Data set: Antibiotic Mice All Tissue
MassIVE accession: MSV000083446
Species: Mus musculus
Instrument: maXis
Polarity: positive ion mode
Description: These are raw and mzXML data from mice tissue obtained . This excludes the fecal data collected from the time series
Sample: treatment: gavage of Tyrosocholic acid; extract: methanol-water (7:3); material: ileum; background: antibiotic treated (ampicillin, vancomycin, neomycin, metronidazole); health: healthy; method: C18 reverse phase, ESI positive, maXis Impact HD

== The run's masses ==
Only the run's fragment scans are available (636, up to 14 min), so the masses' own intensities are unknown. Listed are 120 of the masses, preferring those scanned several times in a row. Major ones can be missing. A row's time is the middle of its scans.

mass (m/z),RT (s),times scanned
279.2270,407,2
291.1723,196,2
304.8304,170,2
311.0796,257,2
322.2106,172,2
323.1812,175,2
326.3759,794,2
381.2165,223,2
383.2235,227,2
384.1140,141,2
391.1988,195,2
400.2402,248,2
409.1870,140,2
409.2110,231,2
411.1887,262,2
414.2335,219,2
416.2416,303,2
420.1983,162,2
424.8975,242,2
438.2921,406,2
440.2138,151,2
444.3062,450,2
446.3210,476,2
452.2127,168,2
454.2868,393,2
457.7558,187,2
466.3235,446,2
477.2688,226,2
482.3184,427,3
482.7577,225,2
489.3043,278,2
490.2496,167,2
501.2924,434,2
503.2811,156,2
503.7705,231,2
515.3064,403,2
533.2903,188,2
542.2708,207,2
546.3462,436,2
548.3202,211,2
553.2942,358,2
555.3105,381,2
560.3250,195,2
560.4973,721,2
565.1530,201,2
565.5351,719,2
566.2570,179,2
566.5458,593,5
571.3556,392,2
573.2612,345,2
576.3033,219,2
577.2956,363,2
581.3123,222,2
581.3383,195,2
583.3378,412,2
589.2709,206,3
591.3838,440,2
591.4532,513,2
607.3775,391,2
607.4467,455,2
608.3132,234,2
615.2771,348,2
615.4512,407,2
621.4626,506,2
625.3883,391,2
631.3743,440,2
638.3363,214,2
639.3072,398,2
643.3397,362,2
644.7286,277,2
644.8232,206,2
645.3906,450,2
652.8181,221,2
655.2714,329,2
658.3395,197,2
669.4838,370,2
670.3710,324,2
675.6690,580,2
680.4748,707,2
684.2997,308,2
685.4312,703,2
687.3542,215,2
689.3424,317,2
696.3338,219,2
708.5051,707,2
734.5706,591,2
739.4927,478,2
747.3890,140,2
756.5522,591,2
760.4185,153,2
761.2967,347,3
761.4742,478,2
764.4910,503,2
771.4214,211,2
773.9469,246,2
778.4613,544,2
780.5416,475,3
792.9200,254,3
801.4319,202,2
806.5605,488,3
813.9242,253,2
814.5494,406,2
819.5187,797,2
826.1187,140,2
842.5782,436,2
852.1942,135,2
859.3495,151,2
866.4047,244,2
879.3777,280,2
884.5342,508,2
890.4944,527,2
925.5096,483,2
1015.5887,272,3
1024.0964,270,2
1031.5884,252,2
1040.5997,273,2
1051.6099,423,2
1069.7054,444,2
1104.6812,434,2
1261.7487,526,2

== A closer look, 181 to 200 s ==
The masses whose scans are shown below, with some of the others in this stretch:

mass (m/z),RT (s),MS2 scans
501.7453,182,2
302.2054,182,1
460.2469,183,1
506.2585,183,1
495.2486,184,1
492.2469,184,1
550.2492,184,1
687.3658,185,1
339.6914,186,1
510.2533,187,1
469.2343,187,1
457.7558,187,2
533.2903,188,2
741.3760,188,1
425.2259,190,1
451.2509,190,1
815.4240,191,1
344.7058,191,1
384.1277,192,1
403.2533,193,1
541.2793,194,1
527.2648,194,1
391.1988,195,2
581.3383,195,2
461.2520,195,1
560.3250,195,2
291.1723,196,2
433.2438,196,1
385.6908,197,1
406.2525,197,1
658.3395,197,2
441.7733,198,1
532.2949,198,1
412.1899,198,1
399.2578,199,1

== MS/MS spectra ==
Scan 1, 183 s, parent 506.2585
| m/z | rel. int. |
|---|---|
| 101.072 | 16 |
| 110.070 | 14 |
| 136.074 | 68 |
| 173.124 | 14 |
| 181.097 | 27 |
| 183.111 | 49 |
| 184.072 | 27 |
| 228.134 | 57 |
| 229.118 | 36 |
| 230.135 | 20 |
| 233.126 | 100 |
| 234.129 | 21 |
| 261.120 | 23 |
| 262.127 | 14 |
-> Likely formula C24H35N5O7 ([M+H]+, ion C24H36N5O7+). This scan alone may not settle the call. Estimated probability 0.80.
Annotated peaks:
261.120 C9H17N4O5+
229.118 C10H17N2O4+
228.134 C10H18N3O3+
184.072 C7H10N3O3+
181.097 C9H13N2O2+
110.070 C5H8N3+
Possible structures for C24H35N5O7 [M+H]+ (probability):
CC(C)C(NC(=O)C(CCC(N)=O)NC(=O)C(Cc1ccc(O)cc1)NC(=O)C1CCCN1)C(=O)O (in silico) (16%)
not listed (84%)

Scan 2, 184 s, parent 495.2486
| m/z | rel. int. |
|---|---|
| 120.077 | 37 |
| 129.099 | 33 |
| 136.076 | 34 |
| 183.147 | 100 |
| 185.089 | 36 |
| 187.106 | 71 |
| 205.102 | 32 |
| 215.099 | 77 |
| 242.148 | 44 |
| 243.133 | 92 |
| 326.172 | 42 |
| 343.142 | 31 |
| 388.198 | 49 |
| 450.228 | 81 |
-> Mass differences fit CH3NO to 450.228.

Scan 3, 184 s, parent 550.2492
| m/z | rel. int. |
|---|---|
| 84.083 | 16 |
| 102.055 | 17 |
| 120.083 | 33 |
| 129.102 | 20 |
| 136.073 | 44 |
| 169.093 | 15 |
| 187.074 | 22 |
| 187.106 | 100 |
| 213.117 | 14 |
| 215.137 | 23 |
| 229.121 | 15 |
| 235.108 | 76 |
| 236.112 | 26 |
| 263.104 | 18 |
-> Likely formula C25H35N5O9 ([M+H]+, ion C25H36N5O9+). Estimated probability 0.90. Likely class: Polypeptides. This scan alone may not settle the call.
Annotated peaks:
263.104 C13H15N2O4+
235.108 C12H15N2O3+
187.106 C8H15N2O3+
187.074 C12H11O2+
129.102 C6H13N2O+
102.055 C4H8NO2+
Possible structures for C25H35N5O9 [M+H]+ (probability):
CC(NC(=O)C1CCCN1C(=O)C(NC(=O)C(Cc1ccccc1)NC(=O)C(N)CC(=O)O)C(C)O)C(=O)O (in silico) (17%)
not listed (83%)

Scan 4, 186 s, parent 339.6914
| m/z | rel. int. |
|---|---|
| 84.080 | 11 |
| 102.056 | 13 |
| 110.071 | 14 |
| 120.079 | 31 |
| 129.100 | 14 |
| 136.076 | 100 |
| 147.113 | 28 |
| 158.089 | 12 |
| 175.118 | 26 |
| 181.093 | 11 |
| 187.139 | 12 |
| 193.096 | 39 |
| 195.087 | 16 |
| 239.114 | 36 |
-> Small ions: 102.056 C4H8NO2+, 84.080 C5H10N+.

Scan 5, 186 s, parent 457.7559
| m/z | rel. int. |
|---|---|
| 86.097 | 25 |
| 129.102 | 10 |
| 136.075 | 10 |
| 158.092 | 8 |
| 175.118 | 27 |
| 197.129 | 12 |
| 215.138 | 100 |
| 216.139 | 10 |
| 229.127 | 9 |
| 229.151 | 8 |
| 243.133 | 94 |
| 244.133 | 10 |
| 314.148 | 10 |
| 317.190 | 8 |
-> Small ions: 86.097 C5H12N+.

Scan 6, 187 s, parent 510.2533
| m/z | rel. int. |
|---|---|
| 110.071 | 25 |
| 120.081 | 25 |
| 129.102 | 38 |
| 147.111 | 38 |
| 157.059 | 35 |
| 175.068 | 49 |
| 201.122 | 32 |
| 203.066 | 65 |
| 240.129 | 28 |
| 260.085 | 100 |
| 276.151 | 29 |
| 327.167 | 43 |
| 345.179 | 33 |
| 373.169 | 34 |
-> No annotation.

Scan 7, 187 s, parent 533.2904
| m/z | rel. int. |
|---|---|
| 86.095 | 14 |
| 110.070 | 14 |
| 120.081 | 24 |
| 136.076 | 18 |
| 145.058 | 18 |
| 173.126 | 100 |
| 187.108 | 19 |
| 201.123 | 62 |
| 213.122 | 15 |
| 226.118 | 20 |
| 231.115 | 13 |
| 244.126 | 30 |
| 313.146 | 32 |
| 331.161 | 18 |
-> Likely formula C22H40N6O9 ([M+H]+, ion C22H41N6O9+). Estimated probability 0.72.
Annotated peaks:
331.161 C13H23N4O6+
244.126 C5H18N5O6+
231.115 C18H15+
226.118 C10H16N3O3+
213.122 C10H17N2O3+
201.123 C9H17N2O3+
187.108 C8H15N2O3+
136.076 C8H10NO+
110.070 C5H8N3+
86.095 C5H12N+

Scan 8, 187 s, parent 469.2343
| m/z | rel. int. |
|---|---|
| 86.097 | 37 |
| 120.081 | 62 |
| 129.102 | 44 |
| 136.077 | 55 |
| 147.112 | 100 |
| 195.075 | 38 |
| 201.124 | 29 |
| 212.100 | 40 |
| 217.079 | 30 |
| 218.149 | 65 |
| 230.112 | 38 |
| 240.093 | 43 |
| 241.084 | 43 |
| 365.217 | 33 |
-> Small ions: 136.077 C8H10NO+, 86.097 C5H12N+.

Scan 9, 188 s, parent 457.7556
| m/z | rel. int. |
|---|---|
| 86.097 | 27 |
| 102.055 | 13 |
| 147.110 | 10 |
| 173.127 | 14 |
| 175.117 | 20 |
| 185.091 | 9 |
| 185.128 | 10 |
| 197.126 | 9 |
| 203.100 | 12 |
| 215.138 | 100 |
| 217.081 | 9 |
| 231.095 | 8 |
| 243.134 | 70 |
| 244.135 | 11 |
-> Small ions: 102.055 C4H8NO2+, 86.097 C5H12N+.

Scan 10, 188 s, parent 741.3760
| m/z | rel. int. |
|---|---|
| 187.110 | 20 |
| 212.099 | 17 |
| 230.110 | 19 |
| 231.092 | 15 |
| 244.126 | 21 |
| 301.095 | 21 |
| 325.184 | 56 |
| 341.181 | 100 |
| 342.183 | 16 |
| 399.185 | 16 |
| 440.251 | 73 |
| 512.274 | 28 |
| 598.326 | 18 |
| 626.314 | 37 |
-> Best ion formula, uncertain: C32H53N8O12+. This scan alone may not settle the call. Estimated probability 0.69.
Annotated peaks:
244.126 C5H18N5O6+

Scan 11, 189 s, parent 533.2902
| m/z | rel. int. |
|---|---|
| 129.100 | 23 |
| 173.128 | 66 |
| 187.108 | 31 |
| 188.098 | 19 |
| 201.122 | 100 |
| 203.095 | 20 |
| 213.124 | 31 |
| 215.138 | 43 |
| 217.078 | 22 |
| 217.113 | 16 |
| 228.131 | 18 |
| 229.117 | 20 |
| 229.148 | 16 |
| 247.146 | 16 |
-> Likely formula C22H40N6O9 ([M+H]+, ion C22H41N6O9+). This scan alone may not settle the call. Estimated probability 0.70.
Annotated peaks:
229.117 C10H17N2O4+
228.131 C5H18N5O5+
215.138 C10H19N2O3+
213.124 C10H17N2O3+
203.095 C12H13NO2+•
201.122 C9H17N2O3+
187.108 C8H15N2O3+
173.128 C8H17N2O2+

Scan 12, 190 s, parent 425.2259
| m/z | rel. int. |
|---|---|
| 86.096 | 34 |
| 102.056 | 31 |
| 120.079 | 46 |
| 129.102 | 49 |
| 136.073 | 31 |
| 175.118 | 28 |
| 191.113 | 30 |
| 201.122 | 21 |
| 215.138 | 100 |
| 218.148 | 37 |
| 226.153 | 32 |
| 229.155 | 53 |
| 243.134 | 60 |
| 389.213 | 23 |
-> Small ions: 102.056 C4H8NO2+, 86.096 C5H12N+.

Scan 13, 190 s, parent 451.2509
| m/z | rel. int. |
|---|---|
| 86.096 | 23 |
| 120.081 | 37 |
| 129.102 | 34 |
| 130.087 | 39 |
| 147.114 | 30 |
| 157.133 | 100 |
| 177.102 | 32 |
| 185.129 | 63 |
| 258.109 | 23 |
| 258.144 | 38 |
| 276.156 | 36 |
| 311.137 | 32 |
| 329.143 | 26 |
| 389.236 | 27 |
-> Best ion formula, uncertain: C20H36N4NaO6+. Another ion of the same compound would help confirm this. Estimated probability 0.58.
Annotated peaks:
177.102 C10H13N2O+
157.133 C8H17N2O+
130.087 C6H12NO2+
129.102 C6H13N2O+
86.096 C5H12N+

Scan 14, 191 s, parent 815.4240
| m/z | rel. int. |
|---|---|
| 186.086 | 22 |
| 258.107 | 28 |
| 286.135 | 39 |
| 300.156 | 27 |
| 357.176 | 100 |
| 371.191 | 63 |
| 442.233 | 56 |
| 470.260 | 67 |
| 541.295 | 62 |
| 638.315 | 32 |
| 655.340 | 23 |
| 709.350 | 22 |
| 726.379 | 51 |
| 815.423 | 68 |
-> Best ion formula, uncertain: C34H59N10O13+. Estimated probability 0.69.
Annotated peaks:
815.423 C34H59N10O13+ precursor
726.379 C31H52N9O11+ (loss of C3H7NO2)

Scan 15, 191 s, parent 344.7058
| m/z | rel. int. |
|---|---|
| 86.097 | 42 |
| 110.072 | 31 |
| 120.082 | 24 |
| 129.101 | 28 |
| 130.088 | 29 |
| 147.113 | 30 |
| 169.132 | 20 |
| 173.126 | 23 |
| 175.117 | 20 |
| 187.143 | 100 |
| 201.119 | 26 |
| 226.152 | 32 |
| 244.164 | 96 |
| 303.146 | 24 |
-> Small ions: 86.097 C5H12N+.

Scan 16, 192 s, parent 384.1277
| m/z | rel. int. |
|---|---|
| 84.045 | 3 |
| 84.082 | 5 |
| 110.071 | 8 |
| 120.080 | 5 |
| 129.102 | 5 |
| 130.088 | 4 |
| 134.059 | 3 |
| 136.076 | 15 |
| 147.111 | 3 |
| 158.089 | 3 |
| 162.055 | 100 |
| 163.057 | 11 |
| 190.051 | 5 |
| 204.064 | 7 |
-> Best ion formula, uncertain: C17H22NO9+. Estimated probability 0.73.
Annotated peaks:
204.064 C11H10NO3+ (loss of C6H12O6)
162.055 C9H8NO2+
136.076 C8H10NO+

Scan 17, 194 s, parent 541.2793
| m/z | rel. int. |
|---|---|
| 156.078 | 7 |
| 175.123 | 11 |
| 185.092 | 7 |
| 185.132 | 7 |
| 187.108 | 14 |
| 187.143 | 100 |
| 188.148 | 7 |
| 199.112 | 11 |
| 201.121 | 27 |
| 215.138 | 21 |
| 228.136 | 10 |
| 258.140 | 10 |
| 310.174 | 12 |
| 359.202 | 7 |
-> Best ion formula, uncertain: C27H37N6O6+. This spectrum alone may not be enough to confirm it. Estimated probability 0.54.
Annotated peaks:
258.140 C6H20N5O6+
215.138 C10H19N2O3+
199.112 C14H15O+
187.143 C9H19N2O2+
187.108 C8H15N2O3+
185.132 C14H17+
185.092 C8H13N2O3+
175.123 C11H15N2+

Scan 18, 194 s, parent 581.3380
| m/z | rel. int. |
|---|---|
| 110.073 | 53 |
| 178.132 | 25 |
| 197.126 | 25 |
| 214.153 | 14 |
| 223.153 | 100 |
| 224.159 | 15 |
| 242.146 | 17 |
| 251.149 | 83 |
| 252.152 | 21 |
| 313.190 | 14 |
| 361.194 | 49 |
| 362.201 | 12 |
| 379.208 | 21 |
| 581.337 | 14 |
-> Likely formula C26H44N8O7 ([M+H]+, ion C26H45N8O7+). Estimated probability 0.89. Likely class: Polypeptides.
Annotated peaks:
581.337 C26H45N8O7+ precursor
313.190 C19H25N2O2+
242.146 C6H20N5O5+
Possible structures for C26H44N8O7 [M+H]+ (probability):
CC(C)CC(NC(=O)C(N)Cc1cnc[nH]1)C(=O)NC(CCC(N)=O)C(=O)NC(CC(C)C)C(=O)NC(C)C(=O)O (in silico) (8%)
CC(C)CC(N)C(=O)NC(Cc1cnc[nH]1)C(=O)NC(CCC(N)=O)C(=O)NC(CC(C)C)C(=O)NC(C)C(=O)O (in silico) (4%)
not listed (88%)

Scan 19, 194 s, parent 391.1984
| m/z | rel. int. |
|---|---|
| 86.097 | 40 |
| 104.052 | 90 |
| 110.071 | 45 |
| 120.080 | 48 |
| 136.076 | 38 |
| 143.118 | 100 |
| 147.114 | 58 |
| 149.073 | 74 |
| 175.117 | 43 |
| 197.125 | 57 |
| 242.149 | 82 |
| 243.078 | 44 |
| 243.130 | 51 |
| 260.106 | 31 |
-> Small ions: 86.097 C5H12N+.

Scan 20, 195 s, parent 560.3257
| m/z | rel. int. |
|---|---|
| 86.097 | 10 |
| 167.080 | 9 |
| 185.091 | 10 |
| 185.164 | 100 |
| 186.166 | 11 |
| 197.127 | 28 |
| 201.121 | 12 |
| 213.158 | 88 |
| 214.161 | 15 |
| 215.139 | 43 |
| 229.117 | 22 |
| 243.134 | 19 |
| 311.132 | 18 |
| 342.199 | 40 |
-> Best ion formula, uncertain: C25H46N5O9+. This spectrum alone may not be enough to confirm it. Estimated probability 0.68.
Annotated peaks:
243.134 C11H19N2O4+
229.117 C10H17N2O4+
215.139 C10H19N2O3+
213.158 C11H21N2O2+
185.164 C10H21N2O+
185.091 C8H13N2O3+
86.097 C5H12N+

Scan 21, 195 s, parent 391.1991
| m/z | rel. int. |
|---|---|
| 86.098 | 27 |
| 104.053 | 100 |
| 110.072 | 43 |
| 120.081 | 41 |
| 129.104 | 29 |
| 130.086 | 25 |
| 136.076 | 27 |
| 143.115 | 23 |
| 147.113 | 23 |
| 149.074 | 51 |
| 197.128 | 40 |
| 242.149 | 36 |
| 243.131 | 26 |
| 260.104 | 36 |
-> Best ion formula, uncertain: C16H31N4O5S+. Estimated probability 0.65.
Annotated peaks:
260.104 C10H18N3O3S+ (loss of C6H13NO2)
242.149 C11H20N3O3+ (loss of C5H11NO2S)
197.128 C10H17N2O2+ (loss of C6H14N2O3S)
149.074 C5H13N2OS+
147.113 C6H15N2O2+
136.076 C8H10NO+
130.086 C6H12NO2+
110.072 C5H8N3+
104.053 C4H10NS+

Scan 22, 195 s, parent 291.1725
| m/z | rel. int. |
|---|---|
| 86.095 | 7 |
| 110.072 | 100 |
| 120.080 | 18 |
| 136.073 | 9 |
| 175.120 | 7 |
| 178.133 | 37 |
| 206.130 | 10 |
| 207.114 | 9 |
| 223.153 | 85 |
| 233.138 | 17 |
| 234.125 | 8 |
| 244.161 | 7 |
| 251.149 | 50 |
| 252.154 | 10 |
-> Small ions: 86.095 C5H12N+.

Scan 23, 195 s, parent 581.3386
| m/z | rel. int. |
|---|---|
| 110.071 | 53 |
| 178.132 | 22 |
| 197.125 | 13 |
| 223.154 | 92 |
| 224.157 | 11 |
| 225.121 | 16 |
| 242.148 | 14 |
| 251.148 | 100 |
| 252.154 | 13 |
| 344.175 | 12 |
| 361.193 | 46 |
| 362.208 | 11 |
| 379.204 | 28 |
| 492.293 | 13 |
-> Likely formula C26H44N8O7 ([M+H]+, ion C26H45N8O7+). Estimated probability 0.95.
Annotated peaks:
492.293 C23H38N7O5+ (loss of C3H7NO2)
242.148 C11H20N3O3+
110.071 C5H8N3+

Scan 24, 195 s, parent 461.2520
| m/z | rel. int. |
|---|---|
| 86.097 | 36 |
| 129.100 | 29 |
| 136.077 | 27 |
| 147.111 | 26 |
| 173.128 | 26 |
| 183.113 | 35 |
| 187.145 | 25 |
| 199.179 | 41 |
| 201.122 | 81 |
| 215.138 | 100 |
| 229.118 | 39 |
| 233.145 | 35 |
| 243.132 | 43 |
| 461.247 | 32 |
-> Small ions: 86.097 C5H12N+.

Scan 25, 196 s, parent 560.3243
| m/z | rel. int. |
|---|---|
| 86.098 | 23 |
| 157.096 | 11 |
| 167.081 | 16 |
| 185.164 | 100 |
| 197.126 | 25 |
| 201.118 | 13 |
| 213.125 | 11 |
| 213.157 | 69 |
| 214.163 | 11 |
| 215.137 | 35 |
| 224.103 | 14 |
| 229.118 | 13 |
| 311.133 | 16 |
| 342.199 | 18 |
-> Best ion formula, uncertain: C25H46N5O9+. This spectrum alone may not be enough to confirm it. Estimated probability 0.66.
Annotated peaks:
229.118 C10H17N2O4+
224.103 C10H14N3O3+
197.126 C8H15N5O+•
185.164 C10H21N2O+
167.081 C8H11N2O2+
157.096 C7H13N2O2+

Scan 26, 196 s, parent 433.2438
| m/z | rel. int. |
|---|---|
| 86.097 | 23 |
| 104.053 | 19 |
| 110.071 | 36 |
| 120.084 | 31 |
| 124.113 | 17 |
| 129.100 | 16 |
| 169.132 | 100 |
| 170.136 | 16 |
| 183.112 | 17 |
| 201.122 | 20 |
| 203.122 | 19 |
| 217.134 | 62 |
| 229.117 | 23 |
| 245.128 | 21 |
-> Best ion formula, uncertain: C22H33N4O5+. Estimated probability 0.52.
Annotated peaks:
245.128 C14H17N2O2+ (loss of C8H16N2O3)
229.117 C10H17N2O4+
217.134 C13H17N2O+
201.122 C9H17N2O3+
183.112 C9H15N2O2+
169.132 C9H17N2O+
124.113 C8H14N+
110.071 C5H8N3+
86.097 C5H12N+

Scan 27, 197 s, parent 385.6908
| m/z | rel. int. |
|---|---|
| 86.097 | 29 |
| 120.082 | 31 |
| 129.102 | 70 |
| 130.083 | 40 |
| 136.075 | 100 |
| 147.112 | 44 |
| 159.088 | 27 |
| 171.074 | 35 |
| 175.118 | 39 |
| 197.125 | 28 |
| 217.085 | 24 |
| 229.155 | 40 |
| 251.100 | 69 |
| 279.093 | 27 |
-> Small ions: 147.112 C6H15N2O2+, 86.097 C5H12N+.

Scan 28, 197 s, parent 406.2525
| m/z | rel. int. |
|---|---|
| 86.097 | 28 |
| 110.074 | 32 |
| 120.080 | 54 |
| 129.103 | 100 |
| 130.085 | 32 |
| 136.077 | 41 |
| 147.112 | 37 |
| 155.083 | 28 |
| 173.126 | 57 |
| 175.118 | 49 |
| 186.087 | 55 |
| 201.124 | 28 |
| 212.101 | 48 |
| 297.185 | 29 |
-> Small ions: 147.112 C6H15N2O2+, 86.097 C5H12N+.

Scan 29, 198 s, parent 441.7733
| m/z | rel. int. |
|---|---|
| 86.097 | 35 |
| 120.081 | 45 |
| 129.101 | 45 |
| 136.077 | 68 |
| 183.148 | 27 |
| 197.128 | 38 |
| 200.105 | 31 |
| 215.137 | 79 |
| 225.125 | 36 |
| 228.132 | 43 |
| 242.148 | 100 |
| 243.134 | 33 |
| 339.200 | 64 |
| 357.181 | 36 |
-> Small ions: 86.097 C5H12N+.

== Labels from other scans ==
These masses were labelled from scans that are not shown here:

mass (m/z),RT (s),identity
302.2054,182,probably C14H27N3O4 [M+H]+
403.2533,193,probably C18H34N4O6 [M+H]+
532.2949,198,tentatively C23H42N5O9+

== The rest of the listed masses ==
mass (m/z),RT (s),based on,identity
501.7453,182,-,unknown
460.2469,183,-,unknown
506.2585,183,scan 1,probably C24H35N5O7 [M+H]+
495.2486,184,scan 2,unknown
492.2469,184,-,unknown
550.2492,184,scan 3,probably C25H35N5O9 [M+H]+
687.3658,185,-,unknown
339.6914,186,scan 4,unknown
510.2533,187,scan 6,unknown
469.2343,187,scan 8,unknown
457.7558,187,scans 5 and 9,unknown
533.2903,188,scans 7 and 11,probably C22H40N6O9 [M+H]+
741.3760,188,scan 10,tentatively C32H53N8O12+
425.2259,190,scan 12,unknown
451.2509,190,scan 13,tentatively C20H36N4NaO6+
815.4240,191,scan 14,tentatively C34H59N10O13+
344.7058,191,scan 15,unknown
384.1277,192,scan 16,tentatively C17H22NO9+
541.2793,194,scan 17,tentatively C27H37N6O6+
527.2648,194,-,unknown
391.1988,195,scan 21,tentatively C16H31N4O5S+
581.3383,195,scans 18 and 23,probably C26H44N8O7 [M+H]+
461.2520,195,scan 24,unknown
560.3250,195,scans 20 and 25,tentatively C25H46N5O9+
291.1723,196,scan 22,unknown
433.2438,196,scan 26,tentatively C22H33N4O5+
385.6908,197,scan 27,unknown
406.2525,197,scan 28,unknown
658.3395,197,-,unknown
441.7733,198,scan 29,unknown
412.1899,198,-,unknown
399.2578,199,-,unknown